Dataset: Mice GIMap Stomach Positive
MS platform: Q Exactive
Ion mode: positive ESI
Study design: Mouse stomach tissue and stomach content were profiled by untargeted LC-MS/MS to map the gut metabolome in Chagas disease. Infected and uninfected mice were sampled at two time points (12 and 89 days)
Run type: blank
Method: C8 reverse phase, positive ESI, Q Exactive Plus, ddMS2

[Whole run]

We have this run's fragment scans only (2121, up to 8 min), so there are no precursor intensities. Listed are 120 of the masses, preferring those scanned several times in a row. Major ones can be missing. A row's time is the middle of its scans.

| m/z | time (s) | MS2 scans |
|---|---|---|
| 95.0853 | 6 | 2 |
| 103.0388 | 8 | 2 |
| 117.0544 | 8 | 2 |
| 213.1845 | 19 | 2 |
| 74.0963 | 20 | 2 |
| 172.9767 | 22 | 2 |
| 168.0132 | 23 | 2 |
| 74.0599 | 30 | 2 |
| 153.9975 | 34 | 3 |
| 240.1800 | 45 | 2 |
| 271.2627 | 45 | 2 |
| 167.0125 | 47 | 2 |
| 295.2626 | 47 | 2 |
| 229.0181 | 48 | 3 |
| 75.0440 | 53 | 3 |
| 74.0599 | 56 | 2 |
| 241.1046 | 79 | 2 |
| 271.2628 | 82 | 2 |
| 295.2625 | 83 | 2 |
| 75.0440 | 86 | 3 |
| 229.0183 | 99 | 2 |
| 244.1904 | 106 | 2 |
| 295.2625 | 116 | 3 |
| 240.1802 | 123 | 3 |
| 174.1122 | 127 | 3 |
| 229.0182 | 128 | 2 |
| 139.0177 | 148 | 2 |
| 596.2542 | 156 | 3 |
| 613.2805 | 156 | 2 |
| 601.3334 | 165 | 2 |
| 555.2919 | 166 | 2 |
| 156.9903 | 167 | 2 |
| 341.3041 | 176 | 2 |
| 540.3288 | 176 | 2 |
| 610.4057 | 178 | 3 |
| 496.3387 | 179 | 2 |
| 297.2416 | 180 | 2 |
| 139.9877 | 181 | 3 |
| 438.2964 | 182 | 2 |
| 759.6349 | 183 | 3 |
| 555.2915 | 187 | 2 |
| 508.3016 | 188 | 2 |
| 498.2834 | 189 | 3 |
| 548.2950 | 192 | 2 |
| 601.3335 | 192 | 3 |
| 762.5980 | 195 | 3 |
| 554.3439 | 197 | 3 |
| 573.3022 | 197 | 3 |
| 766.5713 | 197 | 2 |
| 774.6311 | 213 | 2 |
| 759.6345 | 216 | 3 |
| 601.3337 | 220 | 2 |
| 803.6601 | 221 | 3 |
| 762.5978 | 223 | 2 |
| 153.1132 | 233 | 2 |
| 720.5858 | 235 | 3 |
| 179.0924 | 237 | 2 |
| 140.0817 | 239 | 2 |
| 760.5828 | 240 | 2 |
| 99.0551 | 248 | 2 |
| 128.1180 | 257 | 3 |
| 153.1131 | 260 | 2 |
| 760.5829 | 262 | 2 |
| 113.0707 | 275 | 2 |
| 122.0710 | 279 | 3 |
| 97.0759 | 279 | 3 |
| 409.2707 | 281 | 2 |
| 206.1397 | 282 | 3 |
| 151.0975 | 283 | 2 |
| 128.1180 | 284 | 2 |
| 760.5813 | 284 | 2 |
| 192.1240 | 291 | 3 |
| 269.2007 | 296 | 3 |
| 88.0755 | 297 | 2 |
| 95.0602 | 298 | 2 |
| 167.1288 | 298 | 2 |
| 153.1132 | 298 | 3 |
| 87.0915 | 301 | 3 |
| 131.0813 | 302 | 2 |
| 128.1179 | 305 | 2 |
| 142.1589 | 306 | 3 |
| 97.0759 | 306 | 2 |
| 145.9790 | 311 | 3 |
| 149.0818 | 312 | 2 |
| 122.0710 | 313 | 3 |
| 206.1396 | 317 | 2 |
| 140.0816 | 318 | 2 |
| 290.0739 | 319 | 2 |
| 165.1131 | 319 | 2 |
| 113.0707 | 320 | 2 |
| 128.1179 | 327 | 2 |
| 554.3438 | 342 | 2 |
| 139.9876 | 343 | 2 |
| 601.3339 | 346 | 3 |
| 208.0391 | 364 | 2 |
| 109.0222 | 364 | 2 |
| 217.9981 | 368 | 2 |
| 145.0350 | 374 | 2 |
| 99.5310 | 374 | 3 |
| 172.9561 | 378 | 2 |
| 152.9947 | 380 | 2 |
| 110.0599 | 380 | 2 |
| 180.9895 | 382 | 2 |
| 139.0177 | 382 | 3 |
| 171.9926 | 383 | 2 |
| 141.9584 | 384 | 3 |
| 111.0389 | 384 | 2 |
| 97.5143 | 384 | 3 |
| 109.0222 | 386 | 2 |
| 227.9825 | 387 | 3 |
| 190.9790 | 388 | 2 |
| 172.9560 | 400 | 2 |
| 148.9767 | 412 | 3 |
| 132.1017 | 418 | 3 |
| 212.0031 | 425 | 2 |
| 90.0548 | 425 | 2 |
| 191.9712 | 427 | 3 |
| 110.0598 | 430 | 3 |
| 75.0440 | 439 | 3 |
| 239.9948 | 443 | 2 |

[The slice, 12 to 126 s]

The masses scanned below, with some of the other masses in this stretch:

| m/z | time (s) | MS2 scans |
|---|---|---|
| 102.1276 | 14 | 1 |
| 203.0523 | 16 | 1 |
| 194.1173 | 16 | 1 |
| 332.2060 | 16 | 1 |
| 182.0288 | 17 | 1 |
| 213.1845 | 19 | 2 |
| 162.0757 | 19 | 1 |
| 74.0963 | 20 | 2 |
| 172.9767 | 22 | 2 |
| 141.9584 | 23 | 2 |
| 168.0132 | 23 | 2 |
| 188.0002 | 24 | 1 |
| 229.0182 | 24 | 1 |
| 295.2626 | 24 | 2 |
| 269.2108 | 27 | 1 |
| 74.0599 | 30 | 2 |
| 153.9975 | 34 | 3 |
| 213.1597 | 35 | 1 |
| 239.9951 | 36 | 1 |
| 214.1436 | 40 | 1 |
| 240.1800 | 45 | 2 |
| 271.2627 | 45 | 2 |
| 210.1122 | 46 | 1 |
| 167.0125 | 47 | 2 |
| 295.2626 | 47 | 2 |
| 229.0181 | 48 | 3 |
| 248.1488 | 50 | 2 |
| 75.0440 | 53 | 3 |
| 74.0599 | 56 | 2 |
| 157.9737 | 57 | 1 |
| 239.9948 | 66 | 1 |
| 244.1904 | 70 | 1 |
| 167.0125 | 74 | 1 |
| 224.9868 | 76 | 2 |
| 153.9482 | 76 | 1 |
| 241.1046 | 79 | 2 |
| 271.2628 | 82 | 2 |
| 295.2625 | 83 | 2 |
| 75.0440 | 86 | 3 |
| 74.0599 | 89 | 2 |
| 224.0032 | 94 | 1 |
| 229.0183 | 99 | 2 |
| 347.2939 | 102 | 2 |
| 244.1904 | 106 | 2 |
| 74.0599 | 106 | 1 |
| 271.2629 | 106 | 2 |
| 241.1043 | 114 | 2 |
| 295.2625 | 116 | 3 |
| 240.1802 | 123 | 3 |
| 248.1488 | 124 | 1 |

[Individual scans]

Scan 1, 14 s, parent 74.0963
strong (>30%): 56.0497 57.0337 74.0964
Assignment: The ion is C4H12N+. Possibly formed in the source.

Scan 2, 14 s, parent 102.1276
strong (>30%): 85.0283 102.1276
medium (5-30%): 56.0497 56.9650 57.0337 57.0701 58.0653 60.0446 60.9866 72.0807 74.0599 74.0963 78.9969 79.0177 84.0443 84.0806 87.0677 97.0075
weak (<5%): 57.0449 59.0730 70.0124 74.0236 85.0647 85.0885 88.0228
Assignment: Tentative composition C6H16N+.

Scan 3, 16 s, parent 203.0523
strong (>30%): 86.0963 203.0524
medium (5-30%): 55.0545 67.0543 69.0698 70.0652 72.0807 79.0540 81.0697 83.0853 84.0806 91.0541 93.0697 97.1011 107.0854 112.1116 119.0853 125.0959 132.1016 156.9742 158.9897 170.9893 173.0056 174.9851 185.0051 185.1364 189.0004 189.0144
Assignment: Fragments with one fitting formula: 91.0541 C7H7+, 79.0540 C6H7+. Often a marker: 91.0541 (benzyl or tropylium); isomers are possible. No confident formula. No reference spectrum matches.

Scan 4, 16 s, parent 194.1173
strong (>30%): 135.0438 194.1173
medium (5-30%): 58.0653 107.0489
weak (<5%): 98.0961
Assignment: Tentatively (4-carboxyphenyl)methyl-trimethylazanium, C[N+](C)(C)Cc1ccc(C(=O)O)cc1 or a related isomer (C11H16NO2, [M]+). Confidence 0.52.
Candidates for C11H16NO2 [M]+, with the chance of each: (4-carboxyphenyl)methyl-trimethylazanium, C[N+](C)(C)Cc1ccc(C(=O)O)cc1 (0.35) | (3-carboxyphenyl)methyl-trimethylazanium, C[N+](C)(C)Cc1cccc(C(=O)O)c1 (0.06) | something else (0.59)
Peak assignments: m/z 194.1173 precursor | m/z 135.0438 C8H7O2+ loss of C3H9N | m/z 107.0489 C7H7O+ loss of C4H9NO | m/z 58.0653 C3H8N+ loss of C8H8O2

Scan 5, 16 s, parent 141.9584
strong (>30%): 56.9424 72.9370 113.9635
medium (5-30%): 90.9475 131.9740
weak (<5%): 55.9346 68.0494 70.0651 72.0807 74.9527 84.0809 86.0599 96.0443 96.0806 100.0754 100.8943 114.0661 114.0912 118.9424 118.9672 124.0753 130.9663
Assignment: Reads as inorganic or metal-containing ion. Confidence 0.80.

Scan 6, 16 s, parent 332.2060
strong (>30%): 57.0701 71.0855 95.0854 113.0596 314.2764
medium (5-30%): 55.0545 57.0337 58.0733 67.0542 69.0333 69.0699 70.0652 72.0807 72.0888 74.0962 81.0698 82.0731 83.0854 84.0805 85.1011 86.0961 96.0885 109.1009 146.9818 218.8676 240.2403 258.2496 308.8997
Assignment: Fragments with one fitting formula: 113.0596 C6H9O2+, 109.1009 C8H13+, 95.0854 C7H11+, 86.0961 C5H12N+, 85.1011 C6H13+, 84.0805 C5H10N+, 83.0854 C6H11+, 81.0698 C6H9+, 74.0962 C4H12N+, 72.0807 C4H10N+, 71.0855 C5H11+, 70.0652 C4H8N+, 69.0699 C5H9+, 69.0333 C4H5O+, 67.0542 C5H7+, 57.0701 C4H9+, 57.0337 C3H5O+, 55.0545 C4H7+. Often a marker: 70.0652 (proline immonium); isomers are possible. No confident formula. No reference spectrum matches.

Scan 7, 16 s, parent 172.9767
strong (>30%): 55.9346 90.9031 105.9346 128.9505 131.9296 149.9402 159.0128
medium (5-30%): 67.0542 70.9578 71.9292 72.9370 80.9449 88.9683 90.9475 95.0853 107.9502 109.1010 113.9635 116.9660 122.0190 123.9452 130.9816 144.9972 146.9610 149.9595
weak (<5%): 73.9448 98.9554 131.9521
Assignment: Reads as inorganic or metal-containing ion. Confidence 0.80.

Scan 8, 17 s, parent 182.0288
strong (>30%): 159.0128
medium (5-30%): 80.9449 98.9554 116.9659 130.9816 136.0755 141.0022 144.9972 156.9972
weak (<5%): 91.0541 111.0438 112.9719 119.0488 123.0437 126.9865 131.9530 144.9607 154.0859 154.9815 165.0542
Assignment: Reads as inorganic or metal-containing ion. A better scan would help confirm this. Confidence 0.78.

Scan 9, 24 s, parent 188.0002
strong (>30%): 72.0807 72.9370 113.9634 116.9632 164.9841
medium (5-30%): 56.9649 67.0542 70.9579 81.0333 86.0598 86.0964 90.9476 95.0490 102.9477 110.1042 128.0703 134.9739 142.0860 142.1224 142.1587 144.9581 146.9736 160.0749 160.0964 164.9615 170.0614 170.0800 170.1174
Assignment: Reads as inorganic or metal-containing ion. Confidence 0.80.

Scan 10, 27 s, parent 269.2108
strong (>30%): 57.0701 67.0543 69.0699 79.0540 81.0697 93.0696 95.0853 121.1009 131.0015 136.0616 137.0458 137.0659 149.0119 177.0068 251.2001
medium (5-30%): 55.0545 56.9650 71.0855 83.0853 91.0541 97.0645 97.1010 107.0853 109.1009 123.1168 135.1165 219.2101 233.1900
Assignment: The ion is C16H29O3+. Confidence 0.98.
Peak assignments: m/z 251.2001 C16H27O2+ loss of H2O | m/z 233.1900 C16H25O+ loss of 2 H2O | m/z 135.1165 C10H15+ loss of C6H14O3 | m/z 123.1168 C9H15+ loss of C7H14O3 | m/z 121.1009 C9H13+ loss of C7H16O3 | m/z 109.1009 C8H13+ loss of C8H16O3 | m/z 107.0853 C8H11+ loss of C8H18O3 | m/z 97.1010 C7H13+ loss of C9H16O3 | m/z 97.0645 C6H9O+ loss of C10H20O2 | m/z 95.0853 C7H11+ loss of C9H18O3 | m/z 93.0696 C7H9+ loss of C9H20O3 | m/z 91.0541 C7H7+ | m/z 83.0853 C6H11+ loss of C10H18O3 | m/z 81.0697 C6H9+ loss of C10H20O3 | m/z 79.0540 C6H7+ loss of C10H22O3 | m/z 71.0855 C5H11+ loss of C11H18O3 | m/z 69.0699 C5H9+ | m/z 67.0543 C5H7+ | m/z 57.0701 C4H9+ | m/z 55.0545 C4H7+

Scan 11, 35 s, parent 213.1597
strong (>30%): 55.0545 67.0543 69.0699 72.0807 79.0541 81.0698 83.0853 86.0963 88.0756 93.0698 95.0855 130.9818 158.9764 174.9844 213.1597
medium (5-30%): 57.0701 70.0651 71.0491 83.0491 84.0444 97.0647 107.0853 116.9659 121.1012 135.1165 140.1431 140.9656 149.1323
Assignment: Ion C11H21N2O2+, likely [M+H]+ of C11H20N2O2; structure open. Confidence 0.73.
Peak assignments: m/z 213.1597 precursor | m/z 140.1431 C9H18N+ loss of C2H3NO2 | m/z 135.1165 C10H15+ loss of CH6N2O2 | m/z 121.1012 C9H13+ loss of C2H8N2O2 | m/z 107.0853 C8H11+ loss of C3H10N2O2 | m/z 97.0647 C6H9O+ loss of C5H12N2O | m/z 95.0855 C7H11+ loss of C4H10N2O2 | m/z 93.0698 C7H9+ loss of C4H12N2O2 | m/z 88.0756 C4H10NO+ loss of C7H11NO | m/z 86.0963 C5H12N+ loss of C6H9NO2 | m/z 84.0444 C4H6NO+ loss of C7H15NO | m/z 83.0853 C6H11+ loss of C5H10N2O2 | m/z 83.0491 C5H7O+ loss of C6H14N2O | m/z 81.0698 C6H9+ loss of C5H12N2O2 | m/z 79.0541 C6H7+ loss of C5H14N2O2 | m/z 72.0807 C4H10N+ loss of C7H11NO2 | m/z 71.0491 C4H7O+ loss of C7H14N2O | m/z 70.0651 C4H8N+ loss of C7H13NO2 | m/z 69.0699 C5H9+ loss of C6H12N2O2 | m/z 67.0543 C5H7+ loss of C6H14N2O2 | m/z 57.0701 C4H9+ loss of C7H12N2O2 | m/z 55.0545 C4H7+ loss of C7H14N2O2

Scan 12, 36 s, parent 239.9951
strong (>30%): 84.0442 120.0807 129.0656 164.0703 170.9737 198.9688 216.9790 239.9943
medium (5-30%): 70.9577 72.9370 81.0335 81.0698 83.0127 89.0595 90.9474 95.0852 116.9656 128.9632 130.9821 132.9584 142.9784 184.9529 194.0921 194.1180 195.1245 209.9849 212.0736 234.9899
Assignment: Reads as inorganic or metal-containing ion. Confidence 0.80.

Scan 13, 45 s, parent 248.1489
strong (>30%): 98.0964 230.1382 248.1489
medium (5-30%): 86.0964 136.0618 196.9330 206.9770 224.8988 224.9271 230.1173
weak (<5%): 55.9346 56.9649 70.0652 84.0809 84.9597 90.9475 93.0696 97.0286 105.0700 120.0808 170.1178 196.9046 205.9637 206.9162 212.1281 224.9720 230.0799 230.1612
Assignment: Ion C11H22NO5+, likely [M+H]+ of C11H21NO5; structure open. Confidence 0.87.
Candidates for C11H21NO5 [M+H]+, with the chance of each: OCC1OC(O)(CN2CCCCC2)C(O)C1O (0.28) | 2-(piperidin-1-ylmethyl)oxane-2,3,4,5-tetrol, OC1COC(O)(CN2CCCCC2)C(O)C1O (0.12) | OCC1(O)OC(CN2CCCCC2)C(O)C1O (0.06) | OC1OC(CN2CCCCC2)C(O)C(O)C1O (in silico) (0.04) | something else (0.50)
Peak assignments: m/z 248.1489 precursor | m/z 230.1382 C11H20NO4+ loss of H2O | m/z 170.1178 C9H16NO2+ loss of C2H6O3 | m/z 120.0808 C8H10N+ | m/z 98.0964 C6H12N+ loss of C5H10O5 | m/z 86.0964 C5H12N+ loss of C6H10O5

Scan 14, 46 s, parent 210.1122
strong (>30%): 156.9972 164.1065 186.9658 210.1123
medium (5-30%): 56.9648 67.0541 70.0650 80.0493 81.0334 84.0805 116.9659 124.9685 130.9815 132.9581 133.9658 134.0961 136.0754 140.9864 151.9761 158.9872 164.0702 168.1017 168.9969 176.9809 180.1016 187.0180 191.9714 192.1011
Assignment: Tentative composition C11H16NO3+.

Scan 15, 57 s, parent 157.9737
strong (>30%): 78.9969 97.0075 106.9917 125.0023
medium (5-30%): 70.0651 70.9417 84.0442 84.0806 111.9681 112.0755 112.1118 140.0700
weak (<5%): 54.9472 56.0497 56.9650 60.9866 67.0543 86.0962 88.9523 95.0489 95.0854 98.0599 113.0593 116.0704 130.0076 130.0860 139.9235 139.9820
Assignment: Precursor loses CH2O2 to 111.9681. No confident formula. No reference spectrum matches.

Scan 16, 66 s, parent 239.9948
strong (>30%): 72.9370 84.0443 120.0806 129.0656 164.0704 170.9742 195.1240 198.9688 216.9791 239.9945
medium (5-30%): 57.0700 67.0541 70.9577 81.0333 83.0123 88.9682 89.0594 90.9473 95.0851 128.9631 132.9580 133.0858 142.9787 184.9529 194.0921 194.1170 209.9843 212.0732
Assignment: Reads as inorganic or metal-containing ion. Confidence 0.80.

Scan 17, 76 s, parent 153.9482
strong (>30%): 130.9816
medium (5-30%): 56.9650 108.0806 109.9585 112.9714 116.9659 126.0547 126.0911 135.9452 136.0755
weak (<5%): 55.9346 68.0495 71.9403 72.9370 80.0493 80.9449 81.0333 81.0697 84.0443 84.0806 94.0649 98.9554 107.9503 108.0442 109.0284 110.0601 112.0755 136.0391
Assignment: Precursor loses CO2 to 109.9585. No confident formula. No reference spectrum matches.

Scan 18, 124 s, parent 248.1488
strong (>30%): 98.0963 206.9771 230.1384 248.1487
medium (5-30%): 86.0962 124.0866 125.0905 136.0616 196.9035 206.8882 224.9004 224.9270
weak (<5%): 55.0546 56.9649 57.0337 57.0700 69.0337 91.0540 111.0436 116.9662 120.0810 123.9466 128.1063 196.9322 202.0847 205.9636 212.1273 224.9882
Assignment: Ion C11H22NO5+, likely [M+H]+ of C11H21NO5; structure open. Confidence 0.85.
Candidates for C11H21NO5 [M+H]+, with the chance of each: OCC1OC(O)(CN2CCCCC2)C(O)C1O (0.28) | 2-(piperidin-1-ylmethyl)oxane-2,3,4,5-tetrol, OC1COC(O)(CN2CCCCC2)C(O)C1O (0.12) | OCC1(O)OC(CN2CCCCC2)C(O)C1O (0.06) | OC1OC(CN2CCCCC2)C(O)C(O)C1O (in silico) (0.04) | something else (0.50)
Peak assignments: m/z 248.1487 precursor | m/z 230.1384 C11H20NO4+ loss of H2O | m/z 120.0810 C8H10N+ | m/z 98.0963 C6H12N+ loss of C5H10O5 | m/z 91.0540 C7H7+ | m/z 86.0962 C5H12N+ loss of C6H10O5 | m/z 57.0700 C4H9+ loss of C7H13NO5 | m/z 55.0546 C4H7+ loss of C7H15NO5

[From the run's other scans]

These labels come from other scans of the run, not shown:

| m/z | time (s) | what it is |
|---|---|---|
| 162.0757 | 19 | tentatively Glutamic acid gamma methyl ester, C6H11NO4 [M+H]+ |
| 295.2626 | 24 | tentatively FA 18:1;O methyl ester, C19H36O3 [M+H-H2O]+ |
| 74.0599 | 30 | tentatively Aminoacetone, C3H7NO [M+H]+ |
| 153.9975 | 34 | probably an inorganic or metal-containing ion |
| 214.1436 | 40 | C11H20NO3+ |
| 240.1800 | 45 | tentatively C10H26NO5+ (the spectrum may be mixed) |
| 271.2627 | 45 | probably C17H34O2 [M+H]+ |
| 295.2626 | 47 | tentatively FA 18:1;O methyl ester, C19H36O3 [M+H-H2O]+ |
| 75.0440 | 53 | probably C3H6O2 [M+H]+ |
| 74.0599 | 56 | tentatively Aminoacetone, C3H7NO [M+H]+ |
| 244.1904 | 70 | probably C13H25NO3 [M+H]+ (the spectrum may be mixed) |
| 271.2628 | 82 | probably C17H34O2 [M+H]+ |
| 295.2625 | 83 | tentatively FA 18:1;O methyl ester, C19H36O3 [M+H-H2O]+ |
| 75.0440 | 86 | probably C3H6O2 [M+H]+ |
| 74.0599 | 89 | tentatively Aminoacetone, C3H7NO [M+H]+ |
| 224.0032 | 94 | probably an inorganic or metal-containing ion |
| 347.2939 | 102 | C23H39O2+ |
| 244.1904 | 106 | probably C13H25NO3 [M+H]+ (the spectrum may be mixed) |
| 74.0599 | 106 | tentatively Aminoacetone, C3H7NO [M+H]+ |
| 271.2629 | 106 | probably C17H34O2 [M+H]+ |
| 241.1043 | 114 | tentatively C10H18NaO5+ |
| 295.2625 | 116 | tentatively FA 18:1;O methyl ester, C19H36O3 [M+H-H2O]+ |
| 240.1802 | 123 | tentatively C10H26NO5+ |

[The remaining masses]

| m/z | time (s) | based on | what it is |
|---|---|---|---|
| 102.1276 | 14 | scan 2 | tentatively C6H16N+ |
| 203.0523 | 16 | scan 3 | not assigned |
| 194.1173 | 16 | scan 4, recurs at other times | tentatively (4-carboxyphenyl)methyl-trimethylazanium or an isomer, C11H16NO2 [M]+, usually a lab contaminant (perhaps background, or a peak's tail) |
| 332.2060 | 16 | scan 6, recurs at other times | not assigned (perhaps background, or a peak's tail) |
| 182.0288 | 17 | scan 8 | probably an inorganic or metal-containing ion |
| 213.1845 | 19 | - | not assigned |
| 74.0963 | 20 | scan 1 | probably C4H12N+ |
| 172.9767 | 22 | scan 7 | probably an inorganic or metal-containing ion |
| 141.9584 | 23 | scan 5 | probably an inorganic or metal-containing ion |
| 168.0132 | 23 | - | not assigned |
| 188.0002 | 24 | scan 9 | probably an inorganic or metal-containing ion |
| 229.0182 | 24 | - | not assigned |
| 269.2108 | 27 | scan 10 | C16H29O3+ |
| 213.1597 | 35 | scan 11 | probably C11H20N2O2 [M+H]+ |
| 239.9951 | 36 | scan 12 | probably an inorganic or metal-containing ion |
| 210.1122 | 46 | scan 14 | tentatively C11H16NO3+ |
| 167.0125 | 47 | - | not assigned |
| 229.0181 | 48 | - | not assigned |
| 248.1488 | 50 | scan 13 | probably C11H21NO5 [M+H]+ |
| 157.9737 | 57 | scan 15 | not assigned |
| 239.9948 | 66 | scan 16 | probably an inorganic or metal-containing ion |
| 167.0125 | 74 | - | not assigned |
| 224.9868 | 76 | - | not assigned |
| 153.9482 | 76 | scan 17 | not assigned |
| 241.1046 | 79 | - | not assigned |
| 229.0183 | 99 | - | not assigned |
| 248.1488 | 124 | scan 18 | probably C11H21NO5 [M+H]+ |